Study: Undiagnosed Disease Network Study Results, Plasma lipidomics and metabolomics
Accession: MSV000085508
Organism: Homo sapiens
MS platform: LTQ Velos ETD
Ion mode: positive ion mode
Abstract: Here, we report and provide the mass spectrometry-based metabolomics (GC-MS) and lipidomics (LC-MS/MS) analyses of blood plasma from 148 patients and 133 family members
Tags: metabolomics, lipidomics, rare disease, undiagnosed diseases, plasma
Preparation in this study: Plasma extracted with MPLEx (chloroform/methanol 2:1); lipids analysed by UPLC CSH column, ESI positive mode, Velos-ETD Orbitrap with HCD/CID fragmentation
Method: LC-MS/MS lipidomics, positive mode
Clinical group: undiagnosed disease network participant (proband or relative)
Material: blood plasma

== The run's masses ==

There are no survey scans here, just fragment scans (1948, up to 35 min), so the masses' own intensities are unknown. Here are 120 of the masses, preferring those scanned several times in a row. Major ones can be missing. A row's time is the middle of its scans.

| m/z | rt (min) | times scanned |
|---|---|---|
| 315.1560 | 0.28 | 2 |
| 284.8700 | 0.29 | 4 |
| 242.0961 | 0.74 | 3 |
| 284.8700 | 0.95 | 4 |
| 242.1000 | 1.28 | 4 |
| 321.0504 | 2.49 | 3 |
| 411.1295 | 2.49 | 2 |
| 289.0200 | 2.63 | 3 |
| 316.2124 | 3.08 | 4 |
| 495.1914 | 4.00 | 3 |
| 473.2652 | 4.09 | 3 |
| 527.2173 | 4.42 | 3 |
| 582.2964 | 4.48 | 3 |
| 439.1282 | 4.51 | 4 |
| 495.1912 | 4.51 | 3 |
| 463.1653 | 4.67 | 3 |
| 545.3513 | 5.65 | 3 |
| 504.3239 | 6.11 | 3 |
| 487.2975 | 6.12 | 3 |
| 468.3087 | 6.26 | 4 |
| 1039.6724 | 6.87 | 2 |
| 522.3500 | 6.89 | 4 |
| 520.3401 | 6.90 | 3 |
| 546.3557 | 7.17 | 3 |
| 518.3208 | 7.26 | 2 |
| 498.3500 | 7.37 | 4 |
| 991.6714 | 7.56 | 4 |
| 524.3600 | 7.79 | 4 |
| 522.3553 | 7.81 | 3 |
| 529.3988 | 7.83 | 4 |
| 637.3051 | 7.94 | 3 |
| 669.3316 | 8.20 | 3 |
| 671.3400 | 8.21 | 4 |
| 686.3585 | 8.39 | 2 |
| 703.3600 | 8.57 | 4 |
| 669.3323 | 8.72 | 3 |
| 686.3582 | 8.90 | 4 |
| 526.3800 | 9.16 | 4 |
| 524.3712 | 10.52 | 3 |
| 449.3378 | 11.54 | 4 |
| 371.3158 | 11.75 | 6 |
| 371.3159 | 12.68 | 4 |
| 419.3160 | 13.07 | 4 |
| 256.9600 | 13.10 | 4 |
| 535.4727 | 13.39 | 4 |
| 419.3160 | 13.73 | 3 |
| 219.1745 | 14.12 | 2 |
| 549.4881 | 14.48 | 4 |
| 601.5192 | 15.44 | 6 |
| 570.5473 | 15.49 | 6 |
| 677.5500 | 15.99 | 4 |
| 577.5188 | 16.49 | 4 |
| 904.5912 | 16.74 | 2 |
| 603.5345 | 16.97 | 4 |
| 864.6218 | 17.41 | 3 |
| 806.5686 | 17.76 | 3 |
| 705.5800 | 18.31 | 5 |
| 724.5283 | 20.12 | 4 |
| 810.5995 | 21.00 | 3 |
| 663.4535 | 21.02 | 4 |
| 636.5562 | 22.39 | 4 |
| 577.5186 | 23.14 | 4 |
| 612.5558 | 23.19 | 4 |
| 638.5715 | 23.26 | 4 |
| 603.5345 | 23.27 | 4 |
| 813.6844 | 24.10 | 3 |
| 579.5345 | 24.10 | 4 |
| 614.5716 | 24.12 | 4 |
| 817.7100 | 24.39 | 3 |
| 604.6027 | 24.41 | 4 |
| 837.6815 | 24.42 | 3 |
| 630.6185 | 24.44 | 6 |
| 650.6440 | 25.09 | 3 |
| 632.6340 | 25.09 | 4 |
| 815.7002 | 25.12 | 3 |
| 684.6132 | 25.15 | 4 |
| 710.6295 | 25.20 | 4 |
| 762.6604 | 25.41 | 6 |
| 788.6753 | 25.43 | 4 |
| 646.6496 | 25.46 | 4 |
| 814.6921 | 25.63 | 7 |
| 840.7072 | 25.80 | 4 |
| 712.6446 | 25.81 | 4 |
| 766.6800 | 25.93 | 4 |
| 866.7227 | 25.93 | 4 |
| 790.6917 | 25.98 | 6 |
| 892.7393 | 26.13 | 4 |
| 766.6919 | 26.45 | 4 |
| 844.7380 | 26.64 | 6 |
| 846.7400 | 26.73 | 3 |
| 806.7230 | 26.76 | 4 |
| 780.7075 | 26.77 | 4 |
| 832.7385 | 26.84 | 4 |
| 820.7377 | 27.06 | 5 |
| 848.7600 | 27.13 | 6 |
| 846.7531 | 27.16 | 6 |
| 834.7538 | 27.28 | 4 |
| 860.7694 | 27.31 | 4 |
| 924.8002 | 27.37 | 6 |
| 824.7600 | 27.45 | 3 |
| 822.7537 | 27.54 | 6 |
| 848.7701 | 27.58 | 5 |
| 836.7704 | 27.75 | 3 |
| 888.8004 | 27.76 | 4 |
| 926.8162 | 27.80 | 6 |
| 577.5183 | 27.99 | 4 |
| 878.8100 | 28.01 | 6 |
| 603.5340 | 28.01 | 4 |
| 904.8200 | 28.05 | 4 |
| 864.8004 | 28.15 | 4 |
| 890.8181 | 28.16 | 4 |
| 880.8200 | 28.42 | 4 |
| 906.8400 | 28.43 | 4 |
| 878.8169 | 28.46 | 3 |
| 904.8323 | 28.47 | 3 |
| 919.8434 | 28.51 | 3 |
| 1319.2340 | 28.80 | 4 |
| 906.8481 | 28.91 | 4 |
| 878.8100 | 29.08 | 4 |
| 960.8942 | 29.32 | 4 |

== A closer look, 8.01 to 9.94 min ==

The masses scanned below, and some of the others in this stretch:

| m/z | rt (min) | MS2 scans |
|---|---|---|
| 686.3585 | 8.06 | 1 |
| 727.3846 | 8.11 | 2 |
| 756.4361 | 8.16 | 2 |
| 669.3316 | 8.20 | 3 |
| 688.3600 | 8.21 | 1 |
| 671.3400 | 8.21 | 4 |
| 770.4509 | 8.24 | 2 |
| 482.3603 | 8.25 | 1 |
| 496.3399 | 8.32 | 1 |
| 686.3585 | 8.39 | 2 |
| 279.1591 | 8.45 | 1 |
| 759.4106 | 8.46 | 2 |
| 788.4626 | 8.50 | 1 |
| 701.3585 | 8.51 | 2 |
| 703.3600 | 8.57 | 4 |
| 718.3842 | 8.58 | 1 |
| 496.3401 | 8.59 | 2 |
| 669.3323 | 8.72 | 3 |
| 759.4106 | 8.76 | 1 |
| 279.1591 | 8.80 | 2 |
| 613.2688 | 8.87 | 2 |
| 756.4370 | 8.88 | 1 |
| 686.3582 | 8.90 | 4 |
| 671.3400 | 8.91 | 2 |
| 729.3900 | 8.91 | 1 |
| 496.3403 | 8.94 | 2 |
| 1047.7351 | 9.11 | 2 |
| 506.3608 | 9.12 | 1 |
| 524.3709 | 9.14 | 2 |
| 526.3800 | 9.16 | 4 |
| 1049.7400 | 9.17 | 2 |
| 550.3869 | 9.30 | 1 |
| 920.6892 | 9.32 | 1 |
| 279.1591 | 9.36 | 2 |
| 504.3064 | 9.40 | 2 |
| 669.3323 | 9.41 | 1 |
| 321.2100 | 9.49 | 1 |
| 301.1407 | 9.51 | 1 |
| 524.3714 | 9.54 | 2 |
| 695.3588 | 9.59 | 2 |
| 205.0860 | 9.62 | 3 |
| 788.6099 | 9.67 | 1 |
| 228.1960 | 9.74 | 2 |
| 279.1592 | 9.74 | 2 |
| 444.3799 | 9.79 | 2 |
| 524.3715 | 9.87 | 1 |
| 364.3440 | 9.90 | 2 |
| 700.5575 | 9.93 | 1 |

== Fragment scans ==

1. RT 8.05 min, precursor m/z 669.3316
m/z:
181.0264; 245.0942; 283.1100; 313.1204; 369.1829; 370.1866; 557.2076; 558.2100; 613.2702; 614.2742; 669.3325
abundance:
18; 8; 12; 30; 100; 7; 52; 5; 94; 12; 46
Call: Losses from the precursor: C4H8 to 613.2702. Formula candidates: C41H46N2NaO5+ 0.10.

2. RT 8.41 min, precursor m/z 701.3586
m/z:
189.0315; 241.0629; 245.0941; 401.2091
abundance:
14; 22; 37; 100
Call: Tentative composition C35H59O10P2+.
Fragment ions: 401.2091 C20H34O6P+; 245.0941 C11H18O4P+; 241.0629 C11H14O4P+; 189.0315 C7H10O4P+

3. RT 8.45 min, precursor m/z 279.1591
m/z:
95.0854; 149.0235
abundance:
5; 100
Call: Tentatively Dibutyl phthalate, CCCCOC(=O)c1ccccc1C(=O)OCCCC or a related isomer (C16H22O4, [M+H]+). Likely class: Benzene and substituted derivatives.
Fragment ions: 149.0235 C8H5O3+ loss of C8H18O; 95.0854 C7H11+ loss of C9H12O4

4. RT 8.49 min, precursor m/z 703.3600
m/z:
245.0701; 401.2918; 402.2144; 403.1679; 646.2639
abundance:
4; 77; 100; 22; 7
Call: Tentative composition C35H59O10P2+. The selected precursor is its M+2 isotope peak.

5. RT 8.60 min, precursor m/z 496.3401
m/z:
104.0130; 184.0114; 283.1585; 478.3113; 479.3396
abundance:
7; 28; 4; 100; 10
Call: Composition C24H51NO7P+; not identified further. This scan alone may not settle the call. Some main peaks are unassigned, so the spectrum may be mixed.

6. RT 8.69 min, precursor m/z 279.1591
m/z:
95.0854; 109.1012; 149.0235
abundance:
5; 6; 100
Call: Tentatively Dibutyl phthalate, CCCCOC(=O)c1ccccc1C(=O)OCCCC or a related isomer (C16H22O4, [M+H]+). Likely class: Benzene and substituted derivatives.
Fragment ions: 149.0235 C8H5O3+ loss of C8H18O; 109.1012 C8H13+ loss of C8H10O4; 95.0854 C7H11+ loss of C9H12O4

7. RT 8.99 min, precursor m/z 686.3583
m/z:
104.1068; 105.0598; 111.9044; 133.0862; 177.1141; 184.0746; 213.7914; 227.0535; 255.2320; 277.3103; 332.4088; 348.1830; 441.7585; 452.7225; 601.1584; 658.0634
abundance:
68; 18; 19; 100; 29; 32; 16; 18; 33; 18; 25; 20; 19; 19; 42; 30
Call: Fragments with one fitting formula: 133.0862 C6H13O3+, 104.1068 C5H14NO+. Possible markers: 133.0862 (polyethylene glycol unit), 104.1068 (choline).

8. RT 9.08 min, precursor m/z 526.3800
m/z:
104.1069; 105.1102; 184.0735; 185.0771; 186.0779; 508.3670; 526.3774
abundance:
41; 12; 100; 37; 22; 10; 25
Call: Tentative composition C26H55NO7P+. The selected precursor is its M+2 isotope peak.

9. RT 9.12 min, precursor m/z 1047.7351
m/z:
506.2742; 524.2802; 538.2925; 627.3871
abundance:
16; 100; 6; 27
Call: Tentative composition C52H109N2O14P2+. Some main peaks are unassigned, so the spectrum may be mixed.

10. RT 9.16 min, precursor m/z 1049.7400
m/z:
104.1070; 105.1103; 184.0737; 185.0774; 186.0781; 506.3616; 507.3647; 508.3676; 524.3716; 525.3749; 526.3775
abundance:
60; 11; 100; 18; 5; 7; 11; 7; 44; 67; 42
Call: Tentative composition C52H109N2O14P2+. The selected precursor is its M+2 isotope peak.

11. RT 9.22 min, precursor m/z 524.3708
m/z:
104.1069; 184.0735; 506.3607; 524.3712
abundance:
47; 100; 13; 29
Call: Lipid: LPC 18:0 (C26H54NO7P, [M+H]+). Branching and the place of the chain on the backbone are not determined.
Fragment ions: 524.3712 C26H55NO7P+ precursor; 506.3607 C26H53NO6P+ loss of H2O; 184.0735 C5H15NO4P+; 104.1069 C5H14NO+

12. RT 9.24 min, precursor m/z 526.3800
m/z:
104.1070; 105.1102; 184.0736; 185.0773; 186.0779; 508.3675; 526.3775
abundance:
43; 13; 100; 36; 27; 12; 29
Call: Tentative composition C26H55NO7P+. The selected precursor is its M+2 isotope peak.

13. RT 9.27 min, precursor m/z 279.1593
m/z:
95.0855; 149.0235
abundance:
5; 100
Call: Tentatively Dibutyl phthalate, CCCCOC(=O)c1ccccc1C(=O)OCCCC or a related isomer (C16H22O4, [M+H]+). Likely class: Benzene and substituted derivatives.
Fragment ions: 149.0235 C8H5O3+ loss of C8H18O; 95.0855 C7H11+ loss of C9H12O4

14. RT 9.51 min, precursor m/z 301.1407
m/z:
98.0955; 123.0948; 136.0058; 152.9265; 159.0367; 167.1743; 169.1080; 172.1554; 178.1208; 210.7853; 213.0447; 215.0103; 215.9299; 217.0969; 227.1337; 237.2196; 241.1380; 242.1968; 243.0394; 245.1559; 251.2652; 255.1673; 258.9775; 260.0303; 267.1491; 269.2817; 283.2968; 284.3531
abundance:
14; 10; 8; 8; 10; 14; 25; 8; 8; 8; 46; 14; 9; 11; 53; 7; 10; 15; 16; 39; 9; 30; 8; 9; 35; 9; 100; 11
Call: Tentative composition C16H22NaO4+. This scan alone may not settle the call. Some main peaks are unassigned, so the spectrum may be mixed.

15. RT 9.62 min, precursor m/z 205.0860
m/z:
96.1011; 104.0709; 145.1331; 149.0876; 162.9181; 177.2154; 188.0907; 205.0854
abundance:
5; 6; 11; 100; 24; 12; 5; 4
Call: Tentative composition C12H13O3+. This scan alone may not settle the call. Some main peaks are unassigned, so the spectrum may be mixed.

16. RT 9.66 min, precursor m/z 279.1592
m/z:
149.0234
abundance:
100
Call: Tentatively Dibutyl phthalate, CCCCOC(=O)c1ccccc1C(=O)OCCCC or a related isomer (C16H22O4, [M+H]+). Likely class: Benzene and substituted derivatives.
Fragment ions: 149.0234 C8H5O3+ loss of C8H18O

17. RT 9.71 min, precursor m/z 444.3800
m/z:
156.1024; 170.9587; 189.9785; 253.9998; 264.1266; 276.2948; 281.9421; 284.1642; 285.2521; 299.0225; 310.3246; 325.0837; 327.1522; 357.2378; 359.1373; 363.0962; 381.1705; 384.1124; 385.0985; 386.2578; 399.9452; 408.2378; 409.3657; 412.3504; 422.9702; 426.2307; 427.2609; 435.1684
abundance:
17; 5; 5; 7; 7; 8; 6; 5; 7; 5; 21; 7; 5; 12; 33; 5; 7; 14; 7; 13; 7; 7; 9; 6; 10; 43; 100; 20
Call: Tentative composition C24H50N3O4+. This scan alone may not settle the call. Some main peaks are unassigned, so the spectrum may be mixed.

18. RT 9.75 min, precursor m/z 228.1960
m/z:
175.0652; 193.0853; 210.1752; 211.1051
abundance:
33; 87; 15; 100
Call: Tentative composition C13H26NO2+. This scan alone may not settle the call. Some main peaks are unassigned, so the spectrum may be mixed.

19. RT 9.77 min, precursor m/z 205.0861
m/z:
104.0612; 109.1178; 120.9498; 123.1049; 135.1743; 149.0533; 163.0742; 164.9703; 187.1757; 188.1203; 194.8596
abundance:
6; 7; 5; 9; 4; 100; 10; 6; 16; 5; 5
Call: Tentative composition C12H13O3+. This scan alone may not settle the call. Some main peaks are unassigned, so the spectrum may be mixed.

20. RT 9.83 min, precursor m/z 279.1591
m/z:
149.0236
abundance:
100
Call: Tentatively Dibutyl phthalate, CCCCOC(=O)c1ccccc1C(=O)OCCCC or a related isomer (C16H22O4, [M+H]+). Likely class: Benzene and substituted derivatives.
Fragment ions: 149.0236 C8H5O3+ loss of C8H18O

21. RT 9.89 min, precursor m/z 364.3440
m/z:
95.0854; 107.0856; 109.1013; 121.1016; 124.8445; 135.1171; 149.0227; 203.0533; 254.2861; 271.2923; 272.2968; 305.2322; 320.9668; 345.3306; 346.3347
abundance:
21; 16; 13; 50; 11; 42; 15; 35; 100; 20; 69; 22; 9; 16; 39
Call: Losses from the precursor: H2O to 346.3347. Fragments with one fitting formula: 135.1171 C10H15+, 121.1016 C9H13+, 109.1013 C8H13+, 107.0856 C8H11+, 95.0854 C7H11+.

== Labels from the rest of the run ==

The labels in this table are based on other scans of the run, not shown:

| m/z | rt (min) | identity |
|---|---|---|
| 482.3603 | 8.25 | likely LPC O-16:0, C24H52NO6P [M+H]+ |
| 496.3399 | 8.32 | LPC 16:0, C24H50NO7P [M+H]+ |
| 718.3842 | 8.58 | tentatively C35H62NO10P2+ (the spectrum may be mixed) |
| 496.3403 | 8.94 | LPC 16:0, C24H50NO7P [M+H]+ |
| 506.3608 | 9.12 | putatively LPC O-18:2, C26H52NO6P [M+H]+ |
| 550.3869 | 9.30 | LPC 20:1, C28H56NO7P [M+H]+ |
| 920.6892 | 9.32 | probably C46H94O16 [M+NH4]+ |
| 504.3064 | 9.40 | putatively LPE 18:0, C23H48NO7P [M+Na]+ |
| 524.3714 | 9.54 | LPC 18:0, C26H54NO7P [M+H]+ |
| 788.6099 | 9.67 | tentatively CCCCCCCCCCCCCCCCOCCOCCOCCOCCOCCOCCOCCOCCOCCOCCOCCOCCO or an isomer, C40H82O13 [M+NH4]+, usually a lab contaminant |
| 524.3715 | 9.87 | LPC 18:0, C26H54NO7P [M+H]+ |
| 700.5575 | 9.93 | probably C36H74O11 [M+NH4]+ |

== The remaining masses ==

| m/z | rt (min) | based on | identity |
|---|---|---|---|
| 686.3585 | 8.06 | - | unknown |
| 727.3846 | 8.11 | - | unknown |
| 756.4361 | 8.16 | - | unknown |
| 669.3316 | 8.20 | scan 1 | unknown |
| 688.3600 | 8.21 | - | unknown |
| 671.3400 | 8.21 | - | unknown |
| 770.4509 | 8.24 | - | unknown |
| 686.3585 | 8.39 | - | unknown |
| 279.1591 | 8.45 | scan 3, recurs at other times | tentatively Dibutyl phthalate or an isomer, C16H22O4 [M+H]+, usually a lab contaminant (perhaps background, or a peak's tail) |
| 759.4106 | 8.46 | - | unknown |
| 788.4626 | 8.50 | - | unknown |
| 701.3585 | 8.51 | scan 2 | tentatively C35H59O10P2+ |
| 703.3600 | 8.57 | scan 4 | perhaps an isotope peak of C35H59O10P2+ |
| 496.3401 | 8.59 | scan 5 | probably C24H51NO7P+ (the spectrum may be mixed) |
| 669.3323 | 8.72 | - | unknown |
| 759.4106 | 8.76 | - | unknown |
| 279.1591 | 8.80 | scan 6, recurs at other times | tentatively Dibutyl phthalate or an isomer, C16H22O4 [M+H]+, usually a lab contaminant (perhaps background, or a peak's tail) |
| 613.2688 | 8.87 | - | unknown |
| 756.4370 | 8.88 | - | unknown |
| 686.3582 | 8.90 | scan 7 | unknown |
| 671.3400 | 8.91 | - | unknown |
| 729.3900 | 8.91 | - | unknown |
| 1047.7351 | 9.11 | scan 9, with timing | probably [2M+H]+ of the molecule that gives 524.3709 (LPC 18:0) |
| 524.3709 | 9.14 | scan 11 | LPC 18:0, C26H54NO7P [M+H]+ |
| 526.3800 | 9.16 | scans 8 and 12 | perhaps an isotope peak of C26H55NO7P+ |
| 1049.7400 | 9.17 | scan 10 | perhaps an isotope peak of C52H109N2O14P2+ |
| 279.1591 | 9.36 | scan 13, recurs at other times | tentatively Dibutyl phthalate or an isomer, C16H22O4 [M+H]+, usually a lab contaminant (perhaps background, or a peak's tail) |
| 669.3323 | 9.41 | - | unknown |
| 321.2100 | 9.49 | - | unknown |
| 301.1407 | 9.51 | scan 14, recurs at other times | tentatively C16H22NaO4+ (the spectrum may be mixed) (perhaps background, or a peak's tail) |
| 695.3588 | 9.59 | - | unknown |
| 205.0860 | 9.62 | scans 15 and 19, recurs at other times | tentatively C12H13O3+ (the spectrum may be mixed) (perhaps background, or a peak's tail) |
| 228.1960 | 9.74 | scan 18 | tentatively C13H26NO2+ (the spectrum may be mixed) |
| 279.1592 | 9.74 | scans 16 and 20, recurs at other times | tentatively Dibutyl phthalate or an isomer, C16H22O4 [M+H]+, usually a lab contaminant (perhaps background, or a peak's tail) |
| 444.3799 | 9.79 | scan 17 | tentatively C24H50N3O4+ (the spectrum may be mixed) |
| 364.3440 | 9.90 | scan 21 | unknown |

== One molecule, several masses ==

- At 9.14 min, 2 masses probably come from one molecule, LPC 18:0 (C26H54NO7P): 524.3709 [M+H]+ and 1047.7351 [2M+H]+.